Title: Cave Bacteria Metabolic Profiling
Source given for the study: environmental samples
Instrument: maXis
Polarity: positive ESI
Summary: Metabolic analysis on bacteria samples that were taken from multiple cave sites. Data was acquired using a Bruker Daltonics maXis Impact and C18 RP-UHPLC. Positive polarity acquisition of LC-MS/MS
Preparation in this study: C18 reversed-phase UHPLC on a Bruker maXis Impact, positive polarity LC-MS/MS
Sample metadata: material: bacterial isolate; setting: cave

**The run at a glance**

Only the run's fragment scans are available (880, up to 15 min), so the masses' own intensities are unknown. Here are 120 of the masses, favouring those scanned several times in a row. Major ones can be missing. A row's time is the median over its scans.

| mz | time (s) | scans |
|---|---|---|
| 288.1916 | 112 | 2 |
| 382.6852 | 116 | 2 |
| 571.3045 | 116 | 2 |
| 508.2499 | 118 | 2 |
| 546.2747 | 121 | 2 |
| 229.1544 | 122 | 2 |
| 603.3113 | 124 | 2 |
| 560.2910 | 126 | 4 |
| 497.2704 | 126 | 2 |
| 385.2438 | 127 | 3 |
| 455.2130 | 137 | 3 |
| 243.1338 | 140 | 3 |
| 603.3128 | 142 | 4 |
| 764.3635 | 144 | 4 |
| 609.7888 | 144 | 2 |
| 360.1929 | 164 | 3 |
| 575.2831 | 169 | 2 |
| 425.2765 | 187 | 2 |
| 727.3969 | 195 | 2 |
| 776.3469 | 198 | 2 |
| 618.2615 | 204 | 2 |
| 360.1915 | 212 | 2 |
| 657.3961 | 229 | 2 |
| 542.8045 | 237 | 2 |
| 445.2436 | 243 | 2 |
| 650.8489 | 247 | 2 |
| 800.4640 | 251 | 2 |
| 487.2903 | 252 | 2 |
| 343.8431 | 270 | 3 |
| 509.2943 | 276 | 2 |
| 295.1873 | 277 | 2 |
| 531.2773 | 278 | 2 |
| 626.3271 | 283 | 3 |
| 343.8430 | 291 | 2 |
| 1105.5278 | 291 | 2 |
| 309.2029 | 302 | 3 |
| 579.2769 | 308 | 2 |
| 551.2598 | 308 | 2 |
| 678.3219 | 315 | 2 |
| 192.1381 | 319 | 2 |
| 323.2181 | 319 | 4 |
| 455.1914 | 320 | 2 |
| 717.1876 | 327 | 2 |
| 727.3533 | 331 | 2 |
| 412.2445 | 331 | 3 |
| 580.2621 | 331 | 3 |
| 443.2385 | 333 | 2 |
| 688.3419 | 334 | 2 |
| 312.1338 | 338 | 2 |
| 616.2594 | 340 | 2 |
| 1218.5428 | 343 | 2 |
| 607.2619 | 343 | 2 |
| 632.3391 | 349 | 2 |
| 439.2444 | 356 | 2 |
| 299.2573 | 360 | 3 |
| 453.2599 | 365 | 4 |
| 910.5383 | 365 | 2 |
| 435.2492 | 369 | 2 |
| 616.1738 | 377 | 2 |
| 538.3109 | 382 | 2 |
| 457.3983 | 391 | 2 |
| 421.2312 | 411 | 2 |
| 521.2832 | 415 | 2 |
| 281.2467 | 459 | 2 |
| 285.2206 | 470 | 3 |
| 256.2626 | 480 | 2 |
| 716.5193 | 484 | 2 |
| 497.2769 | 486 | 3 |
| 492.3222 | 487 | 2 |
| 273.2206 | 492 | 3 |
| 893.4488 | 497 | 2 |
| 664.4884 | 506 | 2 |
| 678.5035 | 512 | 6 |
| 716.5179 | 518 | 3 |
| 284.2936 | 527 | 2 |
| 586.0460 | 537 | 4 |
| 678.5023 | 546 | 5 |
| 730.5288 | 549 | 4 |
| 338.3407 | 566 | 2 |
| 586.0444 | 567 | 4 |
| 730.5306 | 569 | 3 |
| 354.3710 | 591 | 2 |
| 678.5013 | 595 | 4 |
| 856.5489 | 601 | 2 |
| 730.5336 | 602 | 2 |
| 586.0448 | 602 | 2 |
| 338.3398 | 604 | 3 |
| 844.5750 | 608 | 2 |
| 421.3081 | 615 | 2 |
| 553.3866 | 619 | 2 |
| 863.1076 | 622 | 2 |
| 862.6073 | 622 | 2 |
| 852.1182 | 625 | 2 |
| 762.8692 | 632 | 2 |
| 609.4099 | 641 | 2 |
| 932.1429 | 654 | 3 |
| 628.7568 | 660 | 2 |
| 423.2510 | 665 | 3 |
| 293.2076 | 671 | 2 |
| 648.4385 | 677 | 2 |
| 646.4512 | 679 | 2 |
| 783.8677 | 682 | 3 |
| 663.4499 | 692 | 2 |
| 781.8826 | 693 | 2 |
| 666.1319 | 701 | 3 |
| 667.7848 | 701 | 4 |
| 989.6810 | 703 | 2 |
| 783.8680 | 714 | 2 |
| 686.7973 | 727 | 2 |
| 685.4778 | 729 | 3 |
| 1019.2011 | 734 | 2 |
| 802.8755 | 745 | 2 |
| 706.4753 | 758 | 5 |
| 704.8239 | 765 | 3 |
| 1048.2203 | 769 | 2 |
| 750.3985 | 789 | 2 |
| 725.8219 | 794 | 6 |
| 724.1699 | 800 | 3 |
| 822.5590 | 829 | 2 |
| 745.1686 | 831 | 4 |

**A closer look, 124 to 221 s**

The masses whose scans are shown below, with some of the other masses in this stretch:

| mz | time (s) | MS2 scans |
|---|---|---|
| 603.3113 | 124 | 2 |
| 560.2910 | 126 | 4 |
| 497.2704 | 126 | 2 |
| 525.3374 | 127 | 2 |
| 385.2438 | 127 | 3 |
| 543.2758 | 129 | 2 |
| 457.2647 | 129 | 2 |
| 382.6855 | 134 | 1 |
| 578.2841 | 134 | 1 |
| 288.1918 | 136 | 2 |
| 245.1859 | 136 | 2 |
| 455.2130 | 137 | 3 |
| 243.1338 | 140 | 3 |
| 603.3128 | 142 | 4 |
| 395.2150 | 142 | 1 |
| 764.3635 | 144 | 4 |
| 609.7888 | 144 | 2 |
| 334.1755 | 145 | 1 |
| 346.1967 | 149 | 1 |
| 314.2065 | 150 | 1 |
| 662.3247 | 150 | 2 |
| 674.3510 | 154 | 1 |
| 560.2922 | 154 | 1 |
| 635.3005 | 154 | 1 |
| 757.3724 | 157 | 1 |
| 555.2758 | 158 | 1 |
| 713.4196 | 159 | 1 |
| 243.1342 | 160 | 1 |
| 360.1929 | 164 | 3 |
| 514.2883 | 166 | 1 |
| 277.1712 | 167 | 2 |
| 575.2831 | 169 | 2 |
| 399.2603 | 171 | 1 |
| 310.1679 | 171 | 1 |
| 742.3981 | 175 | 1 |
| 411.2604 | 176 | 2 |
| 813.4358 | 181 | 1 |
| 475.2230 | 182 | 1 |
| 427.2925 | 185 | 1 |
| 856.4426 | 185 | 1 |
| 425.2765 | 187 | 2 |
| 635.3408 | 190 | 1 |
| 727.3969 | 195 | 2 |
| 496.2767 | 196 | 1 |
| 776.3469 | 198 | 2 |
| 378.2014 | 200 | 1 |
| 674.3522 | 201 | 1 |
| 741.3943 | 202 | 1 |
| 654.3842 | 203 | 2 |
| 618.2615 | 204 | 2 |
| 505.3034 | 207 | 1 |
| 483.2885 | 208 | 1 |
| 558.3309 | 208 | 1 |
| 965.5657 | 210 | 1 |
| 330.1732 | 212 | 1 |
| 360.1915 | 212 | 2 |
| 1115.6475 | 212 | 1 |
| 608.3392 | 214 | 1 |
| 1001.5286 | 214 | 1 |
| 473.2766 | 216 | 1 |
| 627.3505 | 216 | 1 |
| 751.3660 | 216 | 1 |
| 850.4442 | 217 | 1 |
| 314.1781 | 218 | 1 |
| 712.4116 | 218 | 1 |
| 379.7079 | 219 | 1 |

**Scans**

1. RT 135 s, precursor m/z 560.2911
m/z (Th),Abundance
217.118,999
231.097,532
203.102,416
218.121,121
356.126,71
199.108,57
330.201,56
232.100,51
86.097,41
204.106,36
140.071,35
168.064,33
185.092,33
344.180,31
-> Ion C24H42N5O10+, likely [M+H]+ of C24H41N5O10; structure open. Estimated probability 0.98. Class: Polypeptides.
Peak assignments: 86.097 = C5H12N+ | 199.108 = C9H15N2O3+ | 203.102 = C8H15N2O4+ | 217.118 = C9H17N2O4+ | 231.097 = C9H15N2O5+ | 356.126 = C11H22N3O10+
Possible structures for C24H41N5O10 [M+H]+ (probability): CCC(C)C(NC(=O)C(CCC(=O)O)NC(=O)C(N)C(C)O)C(=O)N1CCCC1C(=O)NC(C(=O)O)C(C)O (in silico), p=0.12 | CC(C)CC(NC(=O)C(CCC(=O)O)NC(=O)C(N)C(C)O)C(=O)N1CCCC1C(=O)NC(C(=O)O)C(C)O (in silico), p=0.07 | none of these, p=0.81

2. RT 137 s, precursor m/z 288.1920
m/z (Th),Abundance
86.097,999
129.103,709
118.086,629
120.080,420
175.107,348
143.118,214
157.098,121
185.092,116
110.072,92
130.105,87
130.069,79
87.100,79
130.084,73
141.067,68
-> Ion C13H26N3O4+, likely [M+H]+ of C13H25N3O4; structure open. Estimated probability 0.91. Class: Polypeptides.
Peak assignments: 86.097 = C5H12N+ | 110.072 = C5H8N3+ | 118.086 = C5H12NO2+ | 120.080 = C8H10N+ | 129.103 = C6H13N2O+ | 141.067 = C6H9N2O2+ | 143.118 = C7H15N2O+ | 157.098 = C7H13N2O2+ | 175.107 = C7H15N2O3+ | 185.092 = C8H13N2O3+
Possible structures for C13H25N3O4 [M+H]+ (probability): Ile-Gly-Val, CCC(C)C(N)C(=O)NCC(=O)NC(C(=O)O)C(C)C, p=0.13 | Leu-Gly-Val, CC(C)CC(N)C(=O)NCC(=O)NC(C(=O)O)C(C)C, p=0.11 | none of these, p=0.76

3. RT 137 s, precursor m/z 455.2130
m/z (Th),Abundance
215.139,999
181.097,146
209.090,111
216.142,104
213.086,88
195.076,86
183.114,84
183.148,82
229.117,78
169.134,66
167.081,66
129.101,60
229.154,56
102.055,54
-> Ion C20H31N4O8+, likely [M+H]+ of C20H30N4O8; structure open. Estimated probability 0.91.
Peak assignments: 102.055 = C4H8NO2+ | 129.101 = C6H13N2O+ | 167.081 = C8H11N2O2+ | 169.134 = C9H17N2O+ | 181.097 = C9H13N2O2+ | 183.114 = C9H15N2O2+ | 183.148 = C10H19N2O+ | 195.076 = C9H11N2O3+ | 213.086 = C9H13N2O4+ | 215.139 = C10H19N2O3+ | 229.154 = C11H21N2O3+
Possible structures for C20H30N4O8 [M+H]+ (probability): CC(C)C(NC(=O)C1CCCN1C(=O)C(CCC(=O)O)NC(=O)C1CCC(=O)N1)C(=O)O (in silico), p=0.16 | none of these, p=0.84

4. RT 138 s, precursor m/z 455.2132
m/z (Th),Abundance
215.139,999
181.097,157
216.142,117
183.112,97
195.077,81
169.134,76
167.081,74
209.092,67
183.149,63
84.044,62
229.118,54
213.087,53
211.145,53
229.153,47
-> Ion C20H31N4O8+, likely [M+H]+ of C20H30N4O8; structure open. Estimated probability 0.92.
Peak assignments: 84.044 = C4H6NO+ | 167.081 = C8H11N2O2+ | 169.134 = C9H17N2O+ | 181.097 = C9H13N2O2+ | 183.112 = C9H15N2O2+ | 183.149 = C10H19N2O+ | 195.077 = C9H11N2O3+ | 209.092 = C10H13N2O3+ | 211.145 = C11H19N2O2+ | 213.087 = C9H13N2O4+ | 215.139 = C10H19N2O3+ | 229.118 = C10H17N2O4+ | 229.153 = C11H21N2O3+
Possible structures for C20H30N4O8 [M+H]+ (probability): CC(C)C(NC(=O)C1CCCN1C(=O)C(CCC(=O)O)NC(=O)C1CCC(=O)N1)C(=O)O (in silico), p=0.16 | none of these, p=0.84

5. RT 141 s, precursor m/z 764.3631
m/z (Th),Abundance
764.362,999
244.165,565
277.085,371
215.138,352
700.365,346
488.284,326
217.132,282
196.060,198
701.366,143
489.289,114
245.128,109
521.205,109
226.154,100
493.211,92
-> Ion C35H54N7O10S+, likely [M+H]+ of C35H53N7O10S; structure open. Estimated probability 0.92.
Peak assignments: 215.138 = C10H19N2O3+ | 226.154 = C11H20N3O2+ | 244.165 = C11H22N3O3+ | 245.128 = C14H17N2O2+ | 764.362 = precursor

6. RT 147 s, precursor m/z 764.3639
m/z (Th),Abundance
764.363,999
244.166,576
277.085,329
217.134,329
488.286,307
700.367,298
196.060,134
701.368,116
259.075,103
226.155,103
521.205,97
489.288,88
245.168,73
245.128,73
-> Ion C35H54N7O10S+, likely [M+H]+ of C35H53N7O10S; structure open. Estimated probability 0.95.
Peak assignments: 217.134 = C13H17N2O+ | 226.155 = C11H20N3O2+ | 244.166 = C11H22N3O3+ | 764.363 = precursor

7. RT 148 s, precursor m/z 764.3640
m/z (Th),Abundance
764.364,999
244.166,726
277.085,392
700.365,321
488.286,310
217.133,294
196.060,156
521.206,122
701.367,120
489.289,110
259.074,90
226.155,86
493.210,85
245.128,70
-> Ion C35H54N7O10S+, likely [M+H]+ of C35H53N7O10S; structure open. Estimated probability 0.95.
Peak assignments: 217.133 = C13H17N2O+ | 226.155 = C11H20N3O2+ | 244.166 = C11H22N3O3+ | 245.128 = C14H17N2O2+ | 764.364 = precursor

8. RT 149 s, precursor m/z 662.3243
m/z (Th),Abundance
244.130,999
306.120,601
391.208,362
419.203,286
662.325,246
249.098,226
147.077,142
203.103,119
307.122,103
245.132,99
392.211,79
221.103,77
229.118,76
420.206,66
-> Ion C29H44N9O9+, likely [M+H]+ of C29H43N9O9; structure open. Estimated probability 0.98.
Peak assignments: 147.077 = C5H11N2O3+ | 662.325 = precursor
Possible structures for C29H43N9O9 [M+H]+ (probability): CC(C)CC(NC(=O)CNC(=O)C(Cc1cnc[nH]1)NC(=O)C1CCC(=O)N1)C(=O)N1CCCC1C(=O)NC(CCC(N)=O)C(=O)O (in silico), p=0.12 | CCC(C)C(NC(=O)CNC(=O)C(Cc1cnc[nH]1)NC(=O)C1CCC(=O)N1)C(=O)N1CCCC1C(=O)NC(CCC(N)=O)C(=O)O (in silico), p=0.09 | none of these, p=0.79

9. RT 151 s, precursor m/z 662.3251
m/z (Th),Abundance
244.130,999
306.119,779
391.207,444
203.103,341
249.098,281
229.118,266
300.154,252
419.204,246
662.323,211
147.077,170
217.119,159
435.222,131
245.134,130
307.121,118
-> Ion C29H44N9O9+, likely [M+H]+ of C29H43N9O9; structure open. Estimated probability 0.93.
Peak assignments: 147.077 = C5H11N2O3+ | 662.323 = precursor
Possible structures for C29H43N9O9 [M+H]+ (probability): CC(C)CC(NC(=O)CNC(=O)C(Cc1cnc[nH]1)NC(=O)C1CCC(=O)N1)C(=O)N1CCCC1C(=O)NC(CCC(N)=O)C(=O)O (in silico), p=0.12 | CCC(C)C(NC(=O)CNC(=O)C(Cc1cnc[nH]1)NC(=O)C1CCC(=O)N1)C(=O)N1CCCC1C(=O)NC(CCC(N)=O)C(=O)O (in silico), p=0.09 | none of these, p=0.79

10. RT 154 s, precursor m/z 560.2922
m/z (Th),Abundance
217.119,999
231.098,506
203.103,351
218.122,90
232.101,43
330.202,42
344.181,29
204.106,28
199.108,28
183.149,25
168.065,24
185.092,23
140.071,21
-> Ion C24H42N5O10+, likely [M+H]+ of C24H41N5O10; structure open. Estimated probability 0.99. Class: Polypeptides.
Peak assignments: 203.103 = C8H15N2O4+ | 217.119 = C9H17N2O4+ | 231.098 = C9H15N2O5+
Possible structures for C24H41N5O10 [M+H]+ (probability): CCC(C)C(NC(=O)C(CCC(=O)O)NC(=O)C(N)C(C)O)C(=O)N1CCCC1C(=O)NC(C(=O)O)C(C)O (in silico), p=0.12 | CC(C)CC(NC(=O)C(CCC(=O)O)NC(=O)C(N)C(C)O)C(=O)N1CCCC1C(=O)NC(C(=O)O)C(C)O (in silico), p=0.07 | none of these, p=0.81

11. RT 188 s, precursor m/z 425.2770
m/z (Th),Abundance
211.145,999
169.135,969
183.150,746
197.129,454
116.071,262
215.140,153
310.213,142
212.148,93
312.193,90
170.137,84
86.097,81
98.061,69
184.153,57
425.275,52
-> Ion C21H37N4O5+, likely [M+H]+ of C21H36N4O5; structure open. Estimated probability 1.00.
Peak assignments: 86.097 = C5H12N+ | 98.061 = C5H8NO+ | 116.071 = C5H10NO2+ | 169.135 = C9H17N2O+ | 183.150 = C10H19N2O+ | 197.129 = C10H17N2O2+ | 211.145 = C11H19N2O2+ | 215.140 = C10H19N2O3+ | 310.213 = C16H28N3O3+ | 425.275 = precursor
Possible structures for C21H36N4O5 [M+H]+ (probability): CC(C)CC(N)C(=O)N1CCCC1C(=O)NC(C(=O)N1CCCC1C(=O)O)C(C)C (in silico), p=0.14 | CCC(C)C(N)C(=O)N1CCCC1C(=O)NC(C(=O)N1CCCC1C(=O)O)C(C)C (in silico), p=0.04 | none of these, p=0.82

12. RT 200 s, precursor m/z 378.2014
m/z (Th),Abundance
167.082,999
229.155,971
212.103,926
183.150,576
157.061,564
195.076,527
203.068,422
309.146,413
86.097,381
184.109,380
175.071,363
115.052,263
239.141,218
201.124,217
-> Likely magnesium adduct ion: MgC18H30N2O5+. Estimated probability 0.60.

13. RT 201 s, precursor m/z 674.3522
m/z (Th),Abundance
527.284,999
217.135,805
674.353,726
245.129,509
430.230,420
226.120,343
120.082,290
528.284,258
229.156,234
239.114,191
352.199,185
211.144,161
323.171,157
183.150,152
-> Likely CC(C)C(NC(=O)C(CO)NC(=O)C(CCC(N)=O)NC(=O)C1CCCN1C(=O)C1CCCN1C(=O)C(N)Cc1ccccc1)C(=O)O or a close isomer (C32H47N7O9, [M+H]+). Estimated probability 0.72.
Peak assignments: 120.082 = C8H10N+ | 183.150 = C10H19N2O+ | 211.144 = C11H19N2O2+ | 217.135 = C13H17N2O+ | 226.120 = C10H16N3O3+ | 229.156 = C11H21N2O3+ | 245.129 = C14H17N2O2+ | 674.353 = precursor

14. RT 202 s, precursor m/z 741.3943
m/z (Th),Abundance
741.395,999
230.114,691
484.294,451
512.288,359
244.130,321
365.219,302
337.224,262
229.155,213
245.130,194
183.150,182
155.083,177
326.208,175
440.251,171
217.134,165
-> Tentatively CCC(C)C(NC(=O)C1CCCN1C(=O)CNC(=O)C1CCCN1C(=O)C(N)Cc1ccccc1)C(=O)N1CCCC1C(=O)NC(CC(N)=O)C(=O)O or a related isomer (C36H52N8O9, [M+H]+). Estimated probability 0.52.
Peak assignments: 155.083 = C7H11N2O2+ | 183.150 = C10H19N2O+ | 217.134 = C13H17N2O+ | 229.155 = C11H21N2O3+ | 741.395 = precursor

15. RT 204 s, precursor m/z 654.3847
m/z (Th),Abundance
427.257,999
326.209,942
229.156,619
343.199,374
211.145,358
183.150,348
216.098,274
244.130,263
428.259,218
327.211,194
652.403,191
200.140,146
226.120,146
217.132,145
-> Ion C30H52N7O9+, likely [M+H]+ of C30H51N7O9; structure open. Estimated probability 0.95. Class: Polypeptides.
Peak assignments: 183.150 = C10H19N2O+ | 200.140 = C9H18N3O2+ | 211.145 = C11H19N2O2+ | 226.120 = C10H16N3O3+ | 229.156 = C11H21N2O3+
Possible structures for C30H51N7O9 [M+H]+ (probability): CCC(C)C(NC(=O)C(N)CC(N)=O)C(=O)N1CCCC1C(=O)N1CCCC1C(=O)NC(CC(C)C)C(=O)NC(C(=O)O)C(C)O, p=0.18 | CC(C)CC(NC(=O)C1CCCN1C(=O)C1CCCN1C(=O)C(CC(C)C)NC(=O)C(N)CC(N)=O)C(=O)NC(C(=O)O)C(C)O, p=0.07 | CC(C)CC(N)C(=O)NC(CC(N)=O)C(=O)N1CCCC1C(=O)N1CCCC1C(=O)NC(CC(C)C)C(=O)NC(C(=O)O)C(C)O (in silico), p=0.03 | none of these, p=0.72

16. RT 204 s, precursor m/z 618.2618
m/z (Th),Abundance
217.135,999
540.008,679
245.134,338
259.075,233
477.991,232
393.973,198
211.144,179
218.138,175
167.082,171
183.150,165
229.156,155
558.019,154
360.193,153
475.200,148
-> Ion C29H40N5O8S+, likely [M+H]+ of C29H39N5O8S; structure open. Estimated probability 0.96. Class: Polypeptides.
Peak assignments: 167.082 = C8H11N2O2+ | 183.150 = C10H19N2O+ | 211.144 = C11H19N2O2+
Possible structures for C29H39N5O8S [M+H]+ (probability): CS(=O)CCC(NC(=O)C1CCC(=O)N1)C(=O)N1CCCC1C(=O)NC(Cc1ccccc1)C(=O)N1CCCC1C(=O)O (in silico), p=0.20 | none of these, p=0.80

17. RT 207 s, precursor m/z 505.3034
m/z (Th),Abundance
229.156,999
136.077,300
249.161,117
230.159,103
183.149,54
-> Tentatively CCC(C)C(NC(=O)C1CCCN1C(=O)C(NC(=O)C(N)Cc1ccc(O)cc1)C(C)CC)C(=O)O or a related isomer (C26H40N4O6, [M+H]+). Estimated probability 0.53.
Peak assignments: 136.077 = C8H10NO+ | 183.149 = C10H19N2O+ | 229.156 = C11H21N2O3+ | 249.161 = C14H21N2O2+
Possible structures for C26H40N4O6 [M+H]+ (probability): CCC(C)C(NC(=O)C1CCCN1C(=O)C(NC(=O)C(N)Cc1ccc(O)cc1)C(C)CC)C(=O)O, p=0.38 | CCC(C)C(NC(=O)C1CCCN1C(=O)C(CC(C)C)NC(=O)C(N)Cc1ccc(O)cc1)C(=O)O (in silico), p=0.03 | CCC(C)C(NC(=O)C(N)Cc1ccc(O)cc1)C(=O)N1CCCC1C(=O)NC(CC(C)C)C(=O)O (in silico), p=0.03 | none of these, p=0.56

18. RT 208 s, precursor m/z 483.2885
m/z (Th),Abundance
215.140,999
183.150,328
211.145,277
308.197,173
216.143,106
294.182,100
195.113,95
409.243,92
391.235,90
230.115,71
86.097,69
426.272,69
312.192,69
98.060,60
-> Candidate ion formulas, none certain: C25H43N2O5S+, score 0.11. Small ions: 86.097 C5H12N+.

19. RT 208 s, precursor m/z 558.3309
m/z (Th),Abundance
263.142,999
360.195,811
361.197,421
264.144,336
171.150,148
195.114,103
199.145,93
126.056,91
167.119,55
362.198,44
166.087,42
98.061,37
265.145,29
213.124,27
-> Likely CC(C)C(N)C(=O)NC(C(=O)N1CCCC1C(=O)N1CCCC1C(=O)NC(Cc1ccccc1)C(=O)O)C(C)C or a close isomer (C29H43N5O6, [M+H]+). Estimated probability 0.78.
Peak assignments: 126.056 = C6H8NO2+ | 166.087 = C9H12NO2+ | 167.119 = C9H15N2O+ | 171.150 = C9H19N2O+ | 195.114 = C10H15N2O2+ | 199.145 = C10H19N2O2+ | 360.195 = C19H26N3O4+

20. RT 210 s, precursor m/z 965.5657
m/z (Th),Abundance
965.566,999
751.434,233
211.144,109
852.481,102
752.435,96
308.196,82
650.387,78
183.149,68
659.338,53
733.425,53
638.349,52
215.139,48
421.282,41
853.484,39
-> Ion C45H77N10O13+, likely [M+H]+ of C45H76N10O13; structure open. Estimated probability 0.85.
Peak assignments: 183.149 = C10H19N2O+ | 965.566 = precursor
Possible structures for C45H76N10O13 [M+H]+ (probability): CCC(C)C(N)C(=O)N1CCCC1C(=O)N1CCCC1C(=O)NC(CC(C)C)C(=O)NC(C(=O)NC(CCC(N)=O)C(=O)NC(C(=O)N1CCCC1C(=O)NC(C(=O)O)C(C)C)C(C)O)C(C)O, p=0.51 | none of these, p=0.49

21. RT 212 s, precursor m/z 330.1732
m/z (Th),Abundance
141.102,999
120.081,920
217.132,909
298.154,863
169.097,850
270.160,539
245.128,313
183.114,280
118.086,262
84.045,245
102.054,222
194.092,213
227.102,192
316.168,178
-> Small ions: 118.086 C5H12NO2+, 102.054 C4H8NO2+, 84.045 C4H6NO+.

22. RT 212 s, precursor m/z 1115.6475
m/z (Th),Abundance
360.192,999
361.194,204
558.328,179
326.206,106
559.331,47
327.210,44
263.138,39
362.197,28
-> Likely CC(C)C(N)C(=O)NC(C(=O)N1CCCC1C(=O)N1CCCC1C(=O)NC(Cc1ccccc1)C(=O)O)C(C)C or a close isomer (C29H43N5O6, [2M+H]+). This ion alone may not settle the call. Estimated probability 0.74.

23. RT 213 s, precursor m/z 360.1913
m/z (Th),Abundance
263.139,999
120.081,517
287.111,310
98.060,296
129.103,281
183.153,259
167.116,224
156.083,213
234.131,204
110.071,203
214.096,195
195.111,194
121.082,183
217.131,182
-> Not annotated.

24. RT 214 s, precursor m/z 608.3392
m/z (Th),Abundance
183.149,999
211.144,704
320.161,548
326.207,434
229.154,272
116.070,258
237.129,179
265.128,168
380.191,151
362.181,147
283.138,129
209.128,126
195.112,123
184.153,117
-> Ion C28H46N7O8+, likely [M+H]+ of C28H45N7O8; structure open. Estimated probability 0.84.
Peak assignments: 116.070 = C5H10NO2+ | 183.149 = C10H19N2O+ | 209.128 = C11H17N2O2+ | 211.144 = C11H19N2O2+ | 229.154 = C11H21N2O3+

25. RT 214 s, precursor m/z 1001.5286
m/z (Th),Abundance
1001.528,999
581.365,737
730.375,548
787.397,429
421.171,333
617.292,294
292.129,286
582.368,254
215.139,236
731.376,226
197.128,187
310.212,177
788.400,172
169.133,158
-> Ion C47H73N10O14+, likely [M+H]+ of C47H72N10O14; structure open. Estimated probability 0.85.
Peak assignments: 169.133 = C9H17N2O+ | 197.128 = C10H17N2O2+ | 1001.528 = precursor
Possible structures for C47H72N10O14 [M+H]+ (probability): CC(C)CC(NC(=O)C(NC(=O)C1CCCN1C(=O)C(CCC(=O)O)NC(=O)C(CCC(N)=O)NC(=O)C(N)Cc1ccc(O)cc1)C(C)C)C(=O)NCC(=O)N1CCCC1C(=O)NC(C(=O)O)C(C)C, p=0.43 | none of these, p=0.57

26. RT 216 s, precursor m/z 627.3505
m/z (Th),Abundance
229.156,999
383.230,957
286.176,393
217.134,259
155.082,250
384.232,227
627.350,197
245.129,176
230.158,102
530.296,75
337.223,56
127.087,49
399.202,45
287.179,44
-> Likely Isoleucine, L-prolyl-phenylalanyl-prolylglycyl-prolyl-, CCC(C)C(NC(=O)C1CCCN1C(=O)CNC(=O)C1CCCN1C(=O)C(Cc1ccccc1)NC(=O)C1CCCN1)C(=O)O or a close isomer (C32H46N6O7, [M+H]+). Estimated probability 0.71.
Peak assignments: 127.087 = C6H11N2O+ | 155.082 = C7H11N2O2+ | 217.134 = C13H17N2O+ | 229.156 = C11H21N2O3+ | 245.129 = C14H17N2O2+ | 286.176 = C13H24N3O4+ | 530.296 = C27H40N5O6+ | 627.350 = precursor

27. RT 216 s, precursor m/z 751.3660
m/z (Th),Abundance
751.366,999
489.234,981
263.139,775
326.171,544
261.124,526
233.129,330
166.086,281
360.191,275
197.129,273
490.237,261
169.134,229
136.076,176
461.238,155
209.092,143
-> Likely CC(C)C(NC(=O)C1CCCN1C(=O)C(N)Cc1ccc(O)cc1)C(=O)NC(CCC(=O)O)C(=O)N1CCCC1C(=O)NC(Cc1ccccc1)C(=O)O or a close isomer (C38H50N6O10, [M+H]+). Estimated probability 0.78.
Peak assignments: 136.076 = C8H10NO+ | 166.086 = C9H12NO2+ | 169.134 = C9H17N2O+ | 197.129 = C10H17N2O2+ | 209.092 = C10H13N2O3+ | 233.129 = C13H17N2O2+ | 261.124 = C14H17N2O3+ | 263.139 = C14H19N2O3+ | 751.366 = precursor

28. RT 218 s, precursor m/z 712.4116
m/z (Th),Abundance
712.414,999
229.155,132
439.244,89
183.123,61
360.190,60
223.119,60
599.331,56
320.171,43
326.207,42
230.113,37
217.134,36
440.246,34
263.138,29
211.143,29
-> Unknown.

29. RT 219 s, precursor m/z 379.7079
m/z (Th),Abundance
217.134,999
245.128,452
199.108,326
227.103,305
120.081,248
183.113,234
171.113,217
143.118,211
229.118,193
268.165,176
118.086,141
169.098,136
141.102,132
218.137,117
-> Small ions: 118.086 C5H12NO2+.

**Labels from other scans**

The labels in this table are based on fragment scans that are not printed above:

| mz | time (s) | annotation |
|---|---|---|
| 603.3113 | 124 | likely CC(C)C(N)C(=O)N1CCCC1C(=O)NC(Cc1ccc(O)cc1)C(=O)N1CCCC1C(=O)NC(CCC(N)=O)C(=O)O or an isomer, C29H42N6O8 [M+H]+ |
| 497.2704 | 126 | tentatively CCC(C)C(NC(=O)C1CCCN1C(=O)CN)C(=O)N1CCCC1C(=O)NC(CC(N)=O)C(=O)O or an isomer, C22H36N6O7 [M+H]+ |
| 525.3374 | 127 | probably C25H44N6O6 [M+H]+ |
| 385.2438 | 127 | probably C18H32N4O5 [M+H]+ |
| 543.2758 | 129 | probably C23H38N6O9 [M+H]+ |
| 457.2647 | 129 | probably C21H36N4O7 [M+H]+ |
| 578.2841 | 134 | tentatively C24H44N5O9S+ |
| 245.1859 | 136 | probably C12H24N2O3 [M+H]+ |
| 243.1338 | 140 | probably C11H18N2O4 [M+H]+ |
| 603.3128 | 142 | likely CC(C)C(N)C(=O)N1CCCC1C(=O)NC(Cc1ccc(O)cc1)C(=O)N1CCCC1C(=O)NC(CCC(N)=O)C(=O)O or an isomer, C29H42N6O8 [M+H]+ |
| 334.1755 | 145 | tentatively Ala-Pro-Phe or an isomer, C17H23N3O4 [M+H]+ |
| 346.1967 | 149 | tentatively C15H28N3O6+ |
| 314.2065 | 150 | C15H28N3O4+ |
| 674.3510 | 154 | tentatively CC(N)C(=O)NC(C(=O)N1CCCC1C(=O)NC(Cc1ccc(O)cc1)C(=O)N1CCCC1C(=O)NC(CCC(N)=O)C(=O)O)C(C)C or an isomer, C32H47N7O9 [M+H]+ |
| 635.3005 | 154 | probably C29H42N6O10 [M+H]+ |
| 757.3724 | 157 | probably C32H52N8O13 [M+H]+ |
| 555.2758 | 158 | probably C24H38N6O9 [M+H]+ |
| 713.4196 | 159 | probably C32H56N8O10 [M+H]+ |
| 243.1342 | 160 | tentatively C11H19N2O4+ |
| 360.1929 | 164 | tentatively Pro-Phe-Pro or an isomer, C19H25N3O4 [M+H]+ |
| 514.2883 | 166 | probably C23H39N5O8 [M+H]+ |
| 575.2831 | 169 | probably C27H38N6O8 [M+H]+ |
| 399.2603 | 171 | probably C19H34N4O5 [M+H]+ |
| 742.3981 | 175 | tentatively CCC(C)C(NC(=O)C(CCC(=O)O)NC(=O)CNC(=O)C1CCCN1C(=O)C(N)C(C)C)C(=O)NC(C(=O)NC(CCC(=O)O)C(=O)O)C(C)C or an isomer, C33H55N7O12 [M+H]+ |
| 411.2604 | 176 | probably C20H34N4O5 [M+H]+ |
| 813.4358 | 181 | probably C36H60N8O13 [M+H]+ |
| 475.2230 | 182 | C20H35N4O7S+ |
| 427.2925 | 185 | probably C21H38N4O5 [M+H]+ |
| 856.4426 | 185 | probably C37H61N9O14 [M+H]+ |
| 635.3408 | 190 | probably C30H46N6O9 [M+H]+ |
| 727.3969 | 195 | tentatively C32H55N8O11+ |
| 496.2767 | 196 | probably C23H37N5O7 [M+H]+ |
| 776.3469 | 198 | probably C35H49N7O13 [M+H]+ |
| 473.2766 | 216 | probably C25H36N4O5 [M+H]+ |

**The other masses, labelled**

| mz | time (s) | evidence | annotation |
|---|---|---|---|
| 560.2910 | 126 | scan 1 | probably C24H41N5O10 [M+H]+ |
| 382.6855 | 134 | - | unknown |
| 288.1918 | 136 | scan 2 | probably C13H25N3O4 [M+H]+ |
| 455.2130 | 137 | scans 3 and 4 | probably C20H30N4O8 [M+H]+ |
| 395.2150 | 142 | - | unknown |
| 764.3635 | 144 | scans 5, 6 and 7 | probably C35H53N7O10S [M+H]+ |
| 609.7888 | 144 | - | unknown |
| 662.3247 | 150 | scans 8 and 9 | probably C29H43N9O9 [M+H]+ |
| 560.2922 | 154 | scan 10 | probably C24H41N5O10 [M+H]+ |
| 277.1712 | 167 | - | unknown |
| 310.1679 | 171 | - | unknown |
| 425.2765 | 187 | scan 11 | probably C21H36N4O5 [M+H]+ |
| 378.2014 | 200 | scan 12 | probably a magnesium adduct ion |
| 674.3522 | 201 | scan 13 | likely CC(C)C(NC(=O)C(CO)NC(=O)C(CCC(N)=O)NC(=O)C1CCCN1C(=O)C1CCCN1C(=O)C(N)Cc1ccccc1)C(=O)O or an isomer, C32H47N7O9 [M+H]+ |
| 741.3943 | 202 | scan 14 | tentatively CCC(C)C(NC(=O)C1CCCN1C(=O)CNC(=O)C1CCCN1C(=O)C(N)Cc1ccccc1)C(=O)N1CCCC1C(=O)NC(CC(N)=O)C(=O)O or an isomer, C36H52N8O9 [M+H]+ |
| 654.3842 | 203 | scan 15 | probably C30H51N7O9 [M+H]+ |
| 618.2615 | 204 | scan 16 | probably C29H39N5O8S [M+H]+ |
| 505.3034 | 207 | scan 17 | tentatively CCC(C)C(NC(=O)C1CCCN1C(=O)C(NC(=O)C(N)Cc1ccc(O)cc1)C(C)CC)C(=O)O or an isomer, C26H40N4O6 [M+H]+ |
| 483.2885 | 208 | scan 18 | unknown |
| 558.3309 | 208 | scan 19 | likely CC(C)C(N)C(=O)NC(C(=O)N1CCCC1C(=O)N1CCCC1C(=O)NC(Cc1ccccc1)C(=O)O)C(C)C or an isomer, C29H43N5O6 [M+H]+ |
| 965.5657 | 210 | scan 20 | probably C45H76N10O13 [M+H]+ |
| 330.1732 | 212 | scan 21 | unknown |
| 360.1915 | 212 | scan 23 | unknown |
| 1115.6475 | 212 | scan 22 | likely CC(C)C(N)C(=O)NC(C(=O)N1CCCC1C(=O)N1CCCC1C(=O)NC(Cc1ccccc1)C(=O)O)C(C)C or an isomer, C29H43N5O6 [2M+H]+ |
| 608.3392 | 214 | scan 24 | probably C28H45N7O8 [M+H]+ |
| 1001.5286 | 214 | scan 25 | probably C47H72N10O14 [M+H]+ |
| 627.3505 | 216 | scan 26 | likely Isoleucine, L-prolyl-phenylalanyl-prolylglycyl-prolyl- or an isomer, C32H46N6O7 [M+H]+ |
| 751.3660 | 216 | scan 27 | likely CC(C)C(NC(=O)C1CCCN1C(=O)C(N)Cc1ccc(O)cc1)C(=O)NC(CCC(=O)O)C(=O)N1CCCC1C(=O)NC(Cc1ccccc1)C(=O)O or an isomer, C38H50N6O10 [M+H]+ |
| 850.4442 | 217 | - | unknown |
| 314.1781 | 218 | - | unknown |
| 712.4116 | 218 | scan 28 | unknown |
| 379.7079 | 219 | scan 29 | unknown |